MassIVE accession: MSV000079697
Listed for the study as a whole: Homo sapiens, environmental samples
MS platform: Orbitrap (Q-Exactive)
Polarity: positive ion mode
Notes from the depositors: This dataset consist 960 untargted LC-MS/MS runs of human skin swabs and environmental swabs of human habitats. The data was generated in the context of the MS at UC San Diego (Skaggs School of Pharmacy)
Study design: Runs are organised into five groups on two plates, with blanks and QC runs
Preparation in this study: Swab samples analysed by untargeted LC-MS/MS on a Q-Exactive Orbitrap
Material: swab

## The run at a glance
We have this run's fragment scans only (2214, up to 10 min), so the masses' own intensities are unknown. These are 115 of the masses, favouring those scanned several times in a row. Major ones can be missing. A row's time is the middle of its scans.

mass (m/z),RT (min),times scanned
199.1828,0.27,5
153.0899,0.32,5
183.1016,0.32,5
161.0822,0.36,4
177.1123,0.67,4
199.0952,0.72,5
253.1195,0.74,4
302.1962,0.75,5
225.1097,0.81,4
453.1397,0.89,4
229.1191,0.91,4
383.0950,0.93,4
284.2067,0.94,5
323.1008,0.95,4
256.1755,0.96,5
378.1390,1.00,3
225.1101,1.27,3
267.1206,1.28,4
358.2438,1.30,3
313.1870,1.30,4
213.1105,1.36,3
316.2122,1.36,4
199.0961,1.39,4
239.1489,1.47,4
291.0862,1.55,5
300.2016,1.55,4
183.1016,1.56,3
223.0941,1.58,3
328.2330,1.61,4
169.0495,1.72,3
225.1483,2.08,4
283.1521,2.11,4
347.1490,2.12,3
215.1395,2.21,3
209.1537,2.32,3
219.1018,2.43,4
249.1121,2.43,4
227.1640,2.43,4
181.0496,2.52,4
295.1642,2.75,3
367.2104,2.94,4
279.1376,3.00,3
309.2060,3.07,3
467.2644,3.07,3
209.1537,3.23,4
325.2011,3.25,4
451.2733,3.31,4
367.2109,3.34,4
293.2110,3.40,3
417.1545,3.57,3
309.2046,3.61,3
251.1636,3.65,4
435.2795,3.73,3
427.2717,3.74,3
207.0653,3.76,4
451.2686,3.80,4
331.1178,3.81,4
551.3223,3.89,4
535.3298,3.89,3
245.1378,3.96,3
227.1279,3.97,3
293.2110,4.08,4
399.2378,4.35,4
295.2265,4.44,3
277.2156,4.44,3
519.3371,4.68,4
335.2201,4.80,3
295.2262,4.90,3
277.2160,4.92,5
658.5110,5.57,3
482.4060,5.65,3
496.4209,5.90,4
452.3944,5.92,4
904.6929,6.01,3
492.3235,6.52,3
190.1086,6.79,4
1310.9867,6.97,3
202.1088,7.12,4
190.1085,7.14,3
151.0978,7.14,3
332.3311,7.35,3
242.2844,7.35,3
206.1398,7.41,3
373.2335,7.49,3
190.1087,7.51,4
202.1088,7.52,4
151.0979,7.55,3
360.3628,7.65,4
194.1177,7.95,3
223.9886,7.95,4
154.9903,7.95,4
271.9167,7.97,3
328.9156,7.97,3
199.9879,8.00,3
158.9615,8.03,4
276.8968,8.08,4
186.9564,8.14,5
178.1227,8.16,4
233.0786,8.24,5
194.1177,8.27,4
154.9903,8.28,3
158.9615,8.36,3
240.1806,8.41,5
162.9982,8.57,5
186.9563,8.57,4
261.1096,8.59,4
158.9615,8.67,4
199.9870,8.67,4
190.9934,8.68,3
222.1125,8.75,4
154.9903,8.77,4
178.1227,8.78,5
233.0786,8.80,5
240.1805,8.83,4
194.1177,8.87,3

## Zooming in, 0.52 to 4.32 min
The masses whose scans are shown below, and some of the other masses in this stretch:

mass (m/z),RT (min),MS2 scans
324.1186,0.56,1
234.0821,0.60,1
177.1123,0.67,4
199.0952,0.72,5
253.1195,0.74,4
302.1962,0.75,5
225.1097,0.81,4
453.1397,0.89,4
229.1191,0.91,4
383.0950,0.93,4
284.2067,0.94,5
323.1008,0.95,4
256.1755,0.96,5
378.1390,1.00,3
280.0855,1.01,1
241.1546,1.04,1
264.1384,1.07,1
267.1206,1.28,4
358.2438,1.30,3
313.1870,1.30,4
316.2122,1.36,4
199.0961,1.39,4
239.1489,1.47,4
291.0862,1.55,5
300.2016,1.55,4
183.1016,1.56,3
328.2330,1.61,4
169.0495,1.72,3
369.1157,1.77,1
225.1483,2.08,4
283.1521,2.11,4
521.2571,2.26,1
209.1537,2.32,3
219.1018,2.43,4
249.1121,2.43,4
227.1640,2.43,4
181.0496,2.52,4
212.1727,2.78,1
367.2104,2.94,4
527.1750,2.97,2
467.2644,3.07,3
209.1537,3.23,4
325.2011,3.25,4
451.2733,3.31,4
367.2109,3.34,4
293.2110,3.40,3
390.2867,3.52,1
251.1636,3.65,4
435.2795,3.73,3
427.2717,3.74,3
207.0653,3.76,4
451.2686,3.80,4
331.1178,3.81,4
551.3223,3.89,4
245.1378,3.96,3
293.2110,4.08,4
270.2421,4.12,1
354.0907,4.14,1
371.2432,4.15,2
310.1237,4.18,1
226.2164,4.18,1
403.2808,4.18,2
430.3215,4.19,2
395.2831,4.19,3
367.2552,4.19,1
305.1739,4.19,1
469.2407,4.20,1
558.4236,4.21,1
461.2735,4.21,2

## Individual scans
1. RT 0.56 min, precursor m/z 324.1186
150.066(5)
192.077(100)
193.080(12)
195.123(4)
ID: Mass differences fit C5H8O4 to 192.077. Tentative formulas, best first: C14H18N3O6+, score 0.72. Top candidate: [M+H]+ of C14H17N3O6. If C14H18N3O6+: assigned ions: 192.077 C9H10N3O2+, 150.066 C7H8N3O+. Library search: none.

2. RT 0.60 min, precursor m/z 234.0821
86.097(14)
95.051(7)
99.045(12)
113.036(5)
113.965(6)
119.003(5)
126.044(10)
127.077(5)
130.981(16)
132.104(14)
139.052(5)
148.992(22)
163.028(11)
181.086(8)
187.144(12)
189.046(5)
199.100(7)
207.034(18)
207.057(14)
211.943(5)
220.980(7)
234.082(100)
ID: No formula scored well. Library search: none.

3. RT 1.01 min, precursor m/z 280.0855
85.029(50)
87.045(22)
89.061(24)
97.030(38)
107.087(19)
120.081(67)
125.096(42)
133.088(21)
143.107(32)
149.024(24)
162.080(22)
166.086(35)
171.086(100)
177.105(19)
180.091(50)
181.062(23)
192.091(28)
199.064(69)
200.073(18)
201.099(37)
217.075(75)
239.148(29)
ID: Fragments with one fitting formula: 120.081 C8H10N+, 89.061 C4H9O2+, 85.029 C4H5O2+. No formula scored well. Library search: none.

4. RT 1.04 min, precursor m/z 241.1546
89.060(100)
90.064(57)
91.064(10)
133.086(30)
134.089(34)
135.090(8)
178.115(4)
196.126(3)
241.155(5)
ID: Fragments with one fitting formula: 133.086 C6H13O3+, 89.060 C4H9O2+. No formula scored well. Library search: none.

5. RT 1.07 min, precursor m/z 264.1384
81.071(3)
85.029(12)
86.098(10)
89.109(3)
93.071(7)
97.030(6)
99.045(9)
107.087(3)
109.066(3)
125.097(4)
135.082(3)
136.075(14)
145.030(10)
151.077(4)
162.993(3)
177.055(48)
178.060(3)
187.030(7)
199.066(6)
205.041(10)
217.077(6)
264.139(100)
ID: Fragments with one fitting formula: 85.029 C4H5O2+. No formula scored well. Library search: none.

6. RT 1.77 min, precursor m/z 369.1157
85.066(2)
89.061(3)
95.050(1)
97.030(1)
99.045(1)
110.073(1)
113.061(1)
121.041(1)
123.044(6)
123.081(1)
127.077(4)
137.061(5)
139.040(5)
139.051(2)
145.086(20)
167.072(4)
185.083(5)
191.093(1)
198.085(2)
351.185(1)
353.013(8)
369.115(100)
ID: Likely magnesium adduct ion: MgC13H26O8Cl+. Confidence 0.51.

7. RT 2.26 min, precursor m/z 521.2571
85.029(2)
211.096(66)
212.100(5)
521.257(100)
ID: Likely formula C22H42O12 ([M+Na]+, ion C22H42NaO12+). This ion alone may not settle the call. Confidence 0.71.
Peak formulas, by exact mass:
  521.257 = C22H42NaO12+ precursor
  211.096 = C11H15O4+

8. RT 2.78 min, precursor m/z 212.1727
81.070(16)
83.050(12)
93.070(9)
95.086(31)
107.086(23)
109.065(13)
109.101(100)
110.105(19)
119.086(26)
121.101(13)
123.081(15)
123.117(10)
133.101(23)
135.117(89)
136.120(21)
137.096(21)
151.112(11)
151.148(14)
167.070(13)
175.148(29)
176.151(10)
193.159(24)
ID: Likely formula C13H22O2 ([M+H]+, ion C13H23O2+). The selected precursor is its M+1 isotope peak. Confidence 0.78.

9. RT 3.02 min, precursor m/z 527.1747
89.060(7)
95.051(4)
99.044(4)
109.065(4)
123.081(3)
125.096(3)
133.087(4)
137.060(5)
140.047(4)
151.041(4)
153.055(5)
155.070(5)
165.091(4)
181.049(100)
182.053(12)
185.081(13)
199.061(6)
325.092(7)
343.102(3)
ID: Tentatively COc1cc(C(=O)OCC2OC(Oc3cc(OC)c(OC)c(OC)c3)C(O)C(O)C2O)cc(OC)c1O or a related isomer (C24H30O13, [M+H]+). Confidence 0.52. Likely class: Tannins.
Peak formulas, by exact mass:
  325.092 = C15H17O8+
  199.061 = C9H11O5+
  185.081 = C9H13O4+
  181.049 = C9H9O4+
  155.070 = C8H11O3+
  153.055 = C8H9O3+
  137.060 = C8H9O2+
  99.044 = C5H7O2+
  89.060 = C4H9O2+
Ranked candidates for C24H30O13 [M+H]+:
  COc1cc(C(=O)OCC2OC(Oc3cc(OC)c(OC)c(OC)c3)C(O)C(O)C2O)cc(OC)c1O: 12%
  COc1cc(OC)c(OC2OC(COC(=O)c3cc(OC)c(O)c(OC)c3)C(O)C(O)C2O)c(OC)c1 (in silico): 4%
  not listed: 84%

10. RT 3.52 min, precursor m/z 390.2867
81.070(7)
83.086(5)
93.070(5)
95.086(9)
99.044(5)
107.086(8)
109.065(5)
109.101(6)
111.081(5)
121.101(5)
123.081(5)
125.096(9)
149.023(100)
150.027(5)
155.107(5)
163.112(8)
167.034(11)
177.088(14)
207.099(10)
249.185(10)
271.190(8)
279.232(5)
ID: The ion is C20H40NO6+. This scan alone may not settle the call. Confidence 0.91.
Peak formulas, by exact mass:
  279.232 = C18H31O2+
  271.190 = C15H27O4+ (loss of C5H13NO2)
  167.034 = C8H7O4+
  163.112 = C11H15O+
  155.107 = C9H15O2+
  149.023 = C8H5O3+
  121.101 = C9H13+
  111.081 = C7H11O+
  109.101 = C8H13+
  109.065 = C7H9O+
  107.086 = C8H11+
  99.044 = C5H7O2+
  95.086 = C7H11+
  93.070 = C7H9+
  83.086 = C6H11+
  81.070 = C6H9+

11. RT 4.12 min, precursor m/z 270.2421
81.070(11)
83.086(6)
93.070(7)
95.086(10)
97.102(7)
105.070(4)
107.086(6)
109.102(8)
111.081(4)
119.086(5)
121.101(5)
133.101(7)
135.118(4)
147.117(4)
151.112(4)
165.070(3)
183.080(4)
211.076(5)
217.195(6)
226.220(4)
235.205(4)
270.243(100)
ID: Tentative composition C16H32NO2+. Confidence 0.77.
Peak formulas, by exact mass:
  270.243 = C16H32NO2+ precursor
  235.205 = C16H27O+ (loss of H2O + NH3)
  217.195 = C16H25+ (loss of 2 H2O + NH3)
  147.117 = C11H15+
  133.101 = C10H13+
  121.101 = C9H13+
  119.086 = C9H11+
  111.081 = C7H11O+ (loss of C9H21NO)
  109.102 = C8H13+ (loss of C8H19NO2)
  107.086 = C8H11+
  105.070 = C8H9+
  97.102 = C7H13+ (loss of C9H19NO2)
  95.086 = C7H11+ (loss of C9H21NO2)
  93.070 = C7H9+
  83.086 = C6H11+ (loss of C10H21NO2)
  81.070 = C6H9+ (loss of C10H23NO2)

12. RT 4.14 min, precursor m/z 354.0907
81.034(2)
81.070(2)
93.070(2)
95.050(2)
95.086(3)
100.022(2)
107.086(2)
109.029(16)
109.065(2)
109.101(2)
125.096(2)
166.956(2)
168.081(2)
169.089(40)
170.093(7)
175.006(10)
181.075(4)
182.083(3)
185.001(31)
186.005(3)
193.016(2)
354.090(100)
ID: Likely formula C18H15N3O3S ([M+H]+, ion C18H16N3O3S+). Confidence 0.78.
Peak formulas, by exact mass:
  354.090 = C18H16N3O3S+ precursor
  185.001 = C6H5N2O3S+ (loss of C12H11N)
  181.075 = C12H9N2+ (loss of C6H7NO3S)
  169.089 = C12H11N+•
  109.065 = C7H9O+
  109.029 = C6H5O2+
  107.086 = C8H11+
  100.022 = C4H6NS+
  95.050 = C6H7O+
  93.070 = C7H9+
  81.070 = C6H9+
  81.034 = C5H5O+
Ranked candidates for C18H15N3O3S [M+H]+:
  4-[(4-anilinophenyl)diazenyl]benzenesulfonic acid, O=S(=O)(O)c1ccc(N=Nc2ccc(Nc3ccccc3)cc2)cc1: 13%
  3-[(4-anilinophenyl)diazenyl]benzene-1-sulfonic acid, O=S(=O)(O)c1cccc(N=Nc2ccc(Nc3ccccc3)cc2)c1: 12%
  not listed: 75%

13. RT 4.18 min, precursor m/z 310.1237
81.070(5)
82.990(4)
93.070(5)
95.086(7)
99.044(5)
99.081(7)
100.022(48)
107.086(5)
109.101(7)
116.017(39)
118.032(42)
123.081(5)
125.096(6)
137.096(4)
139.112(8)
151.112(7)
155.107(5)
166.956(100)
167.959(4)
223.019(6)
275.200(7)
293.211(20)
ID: Fragments with one fitting formula: 109.101 C8H13+, 107.086 C8H11+, 99.081 C6H11O+, 95.086 C7H11+, 93.070 C7H9+. No formula scored well. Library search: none.

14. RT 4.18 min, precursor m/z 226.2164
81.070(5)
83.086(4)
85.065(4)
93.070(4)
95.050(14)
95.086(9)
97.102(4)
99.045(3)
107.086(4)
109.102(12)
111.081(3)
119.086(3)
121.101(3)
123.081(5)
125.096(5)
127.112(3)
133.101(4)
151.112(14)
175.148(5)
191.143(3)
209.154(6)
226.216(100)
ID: Tentative composition C14H28NO+. This scan alone may not settle the call. Confidence 0.81.
Peak formulas, by exact mass:
  226.216 = C14H28NO+ precursor
  127.112 = C8H15O+ (loss of C6H13N)
  121.101 = C9H13+
  119.086 = C9H11+
  111.081 = C7H11O+ (loss of C7H17N)
  109.102 = C8H13+ (loss of C6H15NO)
  107.086 = C8H11+
  97.102 = C7H13+ (loss of C7H15NO)
  95.086 = C7H11+ (loss of C7H17NO)
  95.050 = C6H7O+
  93.070 = C7H9+
  85.065 = C5H9O+ (loss of C9H19N)
  83.086 = C6H11+ (loss of C8H17NO)
  81.070 = C6H9+ (loss of C8H19NO)

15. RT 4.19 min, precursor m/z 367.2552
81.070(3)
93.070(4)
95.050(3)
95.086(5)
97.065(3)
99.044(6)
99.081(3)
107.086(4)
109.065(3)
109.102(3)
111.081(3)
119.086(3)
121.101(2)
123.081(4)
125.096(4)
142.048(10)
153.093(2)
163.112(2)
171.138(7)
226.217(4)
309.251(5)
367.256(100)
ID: Likely formula C18H36N2O4 ([M+Na]+, ion C18H36N2NaO4+). Confidence 0.85.
Peak formulas, by exact mass:
  367.256 = C18H36N2NaO4+ precursor
  309.251 = C16H34N2NaO2+ (loss of C2H2O2)
  226.217 = C14H28NO+ (loss of C4H8NNaO3)
  171.138 = C10H19O2+ (loss of C8H17N2NaO2)
  163.112 = C11H15O+
  142.048 = C4H9NNaO3+
  121.101 = C9H13+
  119.086 = C9H11+
  111.081 = C7H11O+
  109.102 = C8H13+
  109.065 = C7H9O+
  107.086 = C8H11+
  99.081 = C6H11O+
  99.044 = C5H7O2+
  97.065 = C6H9O+
  95.086 = C7H11+
  95.050 = C6H7O+
  93.070 = C7H9+
  81.070 = C6H9+
Ranked candidates for C18H36N2O4 [M+Na]+:
  CCCCCCCCCCCC(=O)NCCN(CCO)CC(=O)O: 45%
  not listed: 55%

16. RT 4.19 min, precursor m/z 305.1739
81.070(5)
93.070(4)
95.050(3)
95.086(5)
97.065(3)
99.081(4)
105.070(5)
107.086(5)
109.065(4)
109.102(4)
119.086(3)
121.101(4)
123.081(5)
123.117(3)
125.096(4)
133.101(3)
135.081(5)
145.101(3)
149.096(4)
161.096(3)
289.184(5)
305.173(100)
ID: Tentative composition C16H26NaO4+. This ion alone may not settle the call. Confidence 0.75.
Peak formulas, by exact mass:
  305.173 = C16H26NaO4+ precursor
  161.096 = C11H13O+
  149.096 = C10H13O+ (loss of C6H13NaO3)
  145.101 = C11H13+
  133.101 = C10H13+ (loss of C6H13NaO4)
  123.117 = C9H15+ (loss of C7H11NaO4)
  121.101 = C9H13+ (loss of C7H13NaO4)
  119.086 = C9H11+ (loss of C7H15NaO4)
  109.102 = C8H13+ (loss of C8H13NaO4)
  109.065 = C7H9O+ (loss of C9H17NaO3)
  107.086 = C8H11+ (loss of C8H15NaO4)
  105.070 = C8H9+
  99.081 = C6H11O+
  97.065 = C6H9O+
  95.086 = C7H11+
  95.050 = C6H7O+
  93.070 = C7H9+
  81.070 = C6H9+

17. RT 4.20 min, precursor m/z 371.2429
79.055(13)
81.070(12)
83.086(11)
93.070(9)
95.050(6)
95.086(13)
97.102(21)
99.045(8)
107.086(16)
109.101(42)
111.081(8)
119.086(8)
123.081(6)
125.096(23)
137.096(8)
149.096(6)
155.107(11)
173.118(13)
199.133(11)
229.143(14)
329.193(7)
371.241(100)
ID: Tentative composition C20H35O6+. This scan alone may not settle the call. Confidence 0.81.
Peak formulas, by exact mass:
  371.241 = C20H35O6+ precursor
  229.143 = C12H21O4+ (loss of C8H14O2)
  199.133 = C11H19O3+ (loss of C9H16O3)
  173.118 = C9H17O3+ (loss of C11H18O3)
  155.107 = C9H15O2+
  149.096 = C10H13O+
  137.096 = C9H13O+
  119.086 = C9H11+
  111.081 = C7H11O+
  109.101 = C8H13+
  107.086 = C8H11+
  99.045 = C5H7O2+
  97.102 = C7H13+
  95.086 = C7H11+
  95.050 = C6H7O+
  93.070 = C7H9+
  83.086 = C6H11+
  81.070 = C6H9+
  79.055 = C6H7+

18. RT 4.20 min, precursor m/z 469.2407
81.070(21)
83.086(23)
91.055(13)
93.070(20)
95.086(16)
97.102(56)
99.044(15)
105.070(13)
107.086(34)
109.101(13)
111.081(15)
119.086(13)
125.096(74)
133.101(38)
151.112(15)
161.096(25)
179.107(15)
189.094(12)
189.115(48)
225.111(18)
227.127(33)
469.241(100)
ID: Likely formula C22H38O9 ([M+Na]+, ion C22H38NaO9+). This scan alone may not settle the call. Confidence 0.84.
Peak formulas, by exact mass:
  469.241 = C22H38NaO9+ precursor
  227.127 = C12H19O4+
  225.111 = C12H17O4+
  179.107 = C11H15O2+
  161.096 = C11H13O+
  151.112 = C10H15O+
  133.101 = C10H13+
  119.086 = C9H11+
  111.081 = C7H11O+
  109.101 = C8H13+
  107.086 = C8H11+
  105.070 = C8H9+
  99.044 = C5H7O2+
  97.102 = C7H13+
  95.086 = C7H11+
  93.070 = C7H9+
  91.055 = C7H7+
  83.086 = C6H11+
  81.070 = C6H9+

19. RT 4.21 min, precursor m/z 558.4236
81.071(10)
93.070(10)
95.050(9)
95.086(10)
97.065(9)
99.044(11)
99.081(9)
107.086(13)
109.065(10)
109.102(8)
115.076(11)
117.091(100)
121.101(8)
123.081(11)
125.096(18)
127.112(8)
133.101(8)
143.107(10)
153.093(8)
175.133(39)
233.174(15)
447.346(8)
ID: [M+NH4]+ of C27H56O10, probably PPG (9), CC(O)COC(C)COC(C)COC(C)COC(C)COC(C)COC(C)COC(C)COC(C)CO. Confidence 0.81.
Peak formulas, by exact mass:
  233.174 = C12H25O4+
  175.133 = C9H19O3+
  143.107 = C8H15O2+
  133.101 = C10H13+
  127.112 = C8H15O+
  121.101 = C9H13+
  117.091 = C6H13O2+
  115.076 = C6H11O2+
  109.102 = C8H13+
  109.065 = C7H9O+
  107.086 = C8H11+
  99.081 = C6H11O+
  99.044 = C5H7O2+
  97.065 = C6H9O+
  95.086 = C7H11+
  95.050 = C6H7O+
  93.070 = C7H9+
  81.071 = C6H9+
Ranked candidates for C27H56O10 [M+NH4]+:
  PPG (9), CC(O)COC(C)COC(C)COC(C)COC(C)COC(C)COC(C)COC(C)COC(C)CO: 81%
  not listed: 19%

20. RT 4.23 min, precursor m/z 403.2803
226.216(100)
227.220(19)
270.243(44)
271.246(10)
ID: Tentative composition C20H39N2O6+. Confidence 0.67.
Peak formulas, by exact mass:
  270.243 = C16H32NO2+ (loss of C4H7NO4)
  226.216 = C14H28NO+ (loss of C6H11NO5)
Ranked candidates for C20H38N2O6 [M+H]+:
  CCCCCCCCCCCC(=O)N(CCO)CCN(CC(=O)O)CC(=O)O: 28%
  CCCCCCCCCCCC(=O)NCCN(CCOCC(=O)O)CC(=O)O: 10%
  not listed: 62%

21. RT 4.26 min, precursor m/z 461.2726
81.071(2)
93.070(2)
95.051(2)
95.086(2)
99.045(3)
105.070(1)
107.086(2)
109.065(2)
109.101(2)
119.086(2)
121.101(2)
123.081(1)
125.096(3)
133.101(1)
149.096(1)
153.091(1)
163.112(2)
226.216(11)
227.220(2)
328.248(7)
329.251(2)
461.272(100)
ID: Fragments with one fitting formula: 133.101 C10H13+, 121.101 C9H13+, 119.086 C9H11+, 109.101 C8H13+, 109.065 C7H9O+, 107.086 C8H11+, 105.070 C8H9+, 99.045 C5H7O2+, 95.086 C7H11+, 93.070 C7H9+, 81.071 C6H9+. No formula scored well. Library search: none.

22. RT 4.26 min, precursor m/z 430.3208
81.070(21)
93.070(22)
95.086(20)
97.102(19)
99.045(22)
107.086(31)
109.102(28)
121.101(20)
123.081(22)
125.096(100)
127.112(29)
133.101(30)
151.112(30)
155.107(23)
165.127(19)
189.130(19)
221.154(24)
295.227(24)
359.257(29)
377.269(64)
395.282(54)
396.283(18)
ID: Fragments with one fitting formula: 133.101 C10H13+, 127.112 C8H15O+, 121.101 C9H13+, 109.102 C8H13+, 107.086 C8H11+, 99.045 C5H7O2+, 97.102 C7H13+, 95.086 C7H11+, 93.070 C7H9+, 81.070 C6H9+. No formula scored well. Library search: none.

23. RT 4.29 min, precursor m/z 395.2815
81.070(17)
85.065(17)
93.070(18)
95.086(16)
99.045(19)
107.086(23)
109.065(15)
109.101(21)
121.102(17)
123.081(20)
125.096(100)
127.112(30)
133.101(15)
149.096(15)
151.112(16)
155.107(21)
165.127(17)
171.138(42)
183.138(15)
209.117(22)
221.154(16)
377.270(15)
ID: Mass differences fit H2O to 377.270. Fragments with one fitting formula: 133.101 C10H13+, 127.112 C8H15O+, 121.102 C9H13+, 109.101 C8H13+, 109.065 C7H9O+, 107.086 C8H11+, 99.045 C5H7O2+, 95.086 C7H11+, 93.070 C7H9+, 85.065 C5H9O+, 81.070 C6H9+. No formula scored well. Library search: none. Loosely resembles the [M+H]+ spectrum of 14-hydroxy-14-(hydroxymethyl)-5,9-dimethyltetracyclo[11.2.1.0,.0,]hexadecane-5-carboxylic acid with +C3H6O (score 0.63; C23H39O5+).

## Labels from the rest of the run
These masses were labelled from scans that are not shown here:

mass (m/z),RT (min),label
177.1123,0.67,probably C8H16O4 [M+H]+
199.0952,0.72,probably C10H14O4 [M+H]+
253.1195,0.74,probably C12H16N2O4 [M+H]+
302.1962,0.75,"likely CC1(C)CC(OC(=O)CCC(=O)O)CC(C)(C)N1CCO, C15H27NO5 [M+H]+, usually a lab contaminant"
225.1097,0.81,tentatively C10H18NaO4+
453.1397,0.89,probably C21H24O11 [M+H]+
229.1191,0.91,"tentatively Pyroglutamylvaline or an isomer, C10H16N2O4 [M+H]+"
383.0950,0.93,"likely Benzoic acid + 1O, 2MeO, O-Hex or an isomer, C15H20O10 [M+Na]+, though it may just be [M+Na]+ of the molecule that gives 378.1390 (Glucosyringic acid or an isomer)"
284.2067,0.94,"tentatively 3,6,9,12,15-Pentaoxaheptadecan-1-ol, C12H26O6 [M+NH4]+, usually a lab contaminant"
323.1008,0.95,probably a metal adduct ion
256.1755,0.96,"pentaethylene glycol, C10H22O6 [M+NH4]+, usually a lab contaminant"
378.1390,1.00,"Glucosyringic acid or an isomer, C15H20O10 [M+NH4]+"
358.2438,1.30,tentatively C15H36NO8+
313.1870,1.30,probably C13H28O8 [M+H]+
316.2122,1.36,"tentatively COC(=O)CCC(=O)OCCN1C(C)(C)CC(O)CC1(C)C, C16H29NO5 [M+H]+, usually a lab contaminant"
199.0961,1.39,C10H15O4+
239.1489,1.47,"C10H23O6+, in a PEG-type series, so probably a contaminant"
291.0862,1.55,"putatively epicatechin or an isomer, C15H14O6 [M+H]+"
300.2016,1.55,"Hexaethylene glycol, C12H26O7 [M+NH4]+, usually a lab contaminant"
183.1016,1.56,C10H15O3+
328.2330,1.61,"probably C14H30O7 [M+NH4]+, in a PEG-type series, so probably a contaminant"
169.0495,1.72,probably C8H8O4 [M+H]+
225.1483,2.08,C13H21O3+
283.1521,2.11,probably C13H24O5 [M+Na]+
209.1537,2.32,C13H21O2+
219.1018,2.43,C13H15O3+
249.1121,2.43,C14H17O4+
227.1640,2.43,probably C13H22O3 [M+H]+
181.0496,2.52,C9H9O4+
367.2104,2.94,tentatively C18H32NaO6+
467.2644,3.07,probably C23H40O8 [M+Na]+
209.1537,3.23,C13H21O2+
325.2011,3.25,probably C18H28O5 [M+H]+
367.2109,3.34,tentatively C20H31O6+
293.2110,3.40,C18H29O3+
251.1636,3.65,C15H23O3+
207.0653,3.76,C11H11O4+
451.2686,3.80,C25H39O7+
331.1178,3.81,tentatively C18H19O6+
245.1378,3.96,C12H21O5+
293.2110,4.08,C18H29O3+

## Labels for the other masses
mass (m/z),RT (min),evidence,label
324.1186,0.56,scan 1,not assigned
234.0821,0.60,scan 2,not assigned
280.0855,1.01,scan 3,not assigned
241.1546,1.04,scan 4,not assigned
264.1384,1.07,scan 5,not assigned
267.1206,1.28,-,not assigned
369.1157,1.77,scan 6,probably a magnesium adduct ion
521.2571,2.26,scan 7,probably C22H42O12 [M+Na]+
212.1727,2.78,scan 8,perhaps an isotope peak of C13H23O2+
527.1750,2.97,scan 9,"tentatively COc1cc(C(=O)OCC2OC(Oc3cc(OC)c(OC)c(OC)c3)C(O)C(O)C2O)cc(OC)c1O or an isomer, C24H30O13 [M+H]+"
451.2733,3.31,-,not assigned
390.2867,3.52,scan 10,probably C20H40NO6+
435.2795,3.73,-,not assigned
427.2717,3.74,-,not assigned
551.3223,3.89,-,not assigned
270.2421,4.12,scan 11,tentatively C16H32NO2+
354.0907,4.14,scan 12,probably C18H15N3O3S [M+H]+
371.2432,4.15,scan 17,tentatively C20H35O6+
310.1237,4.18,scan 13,not assigned
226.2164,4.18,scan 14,tentatively C14H28NO+
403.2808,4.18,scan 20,tentatively C20H39N2O6+
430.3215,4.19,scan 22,not assigned
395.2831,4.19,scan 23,not assigned
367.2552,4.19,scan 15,probably C18H36N2O4 [M+Na]+
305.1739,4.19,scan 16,tentatively C16H26NaO4+
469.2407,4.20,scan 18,probably C22H38O9 [M+Na]+
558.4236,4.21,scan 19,"likely PPG (9), C27H56O10 [M+NH4]+, usually a lab contaminant"
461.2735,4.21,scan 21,not assigned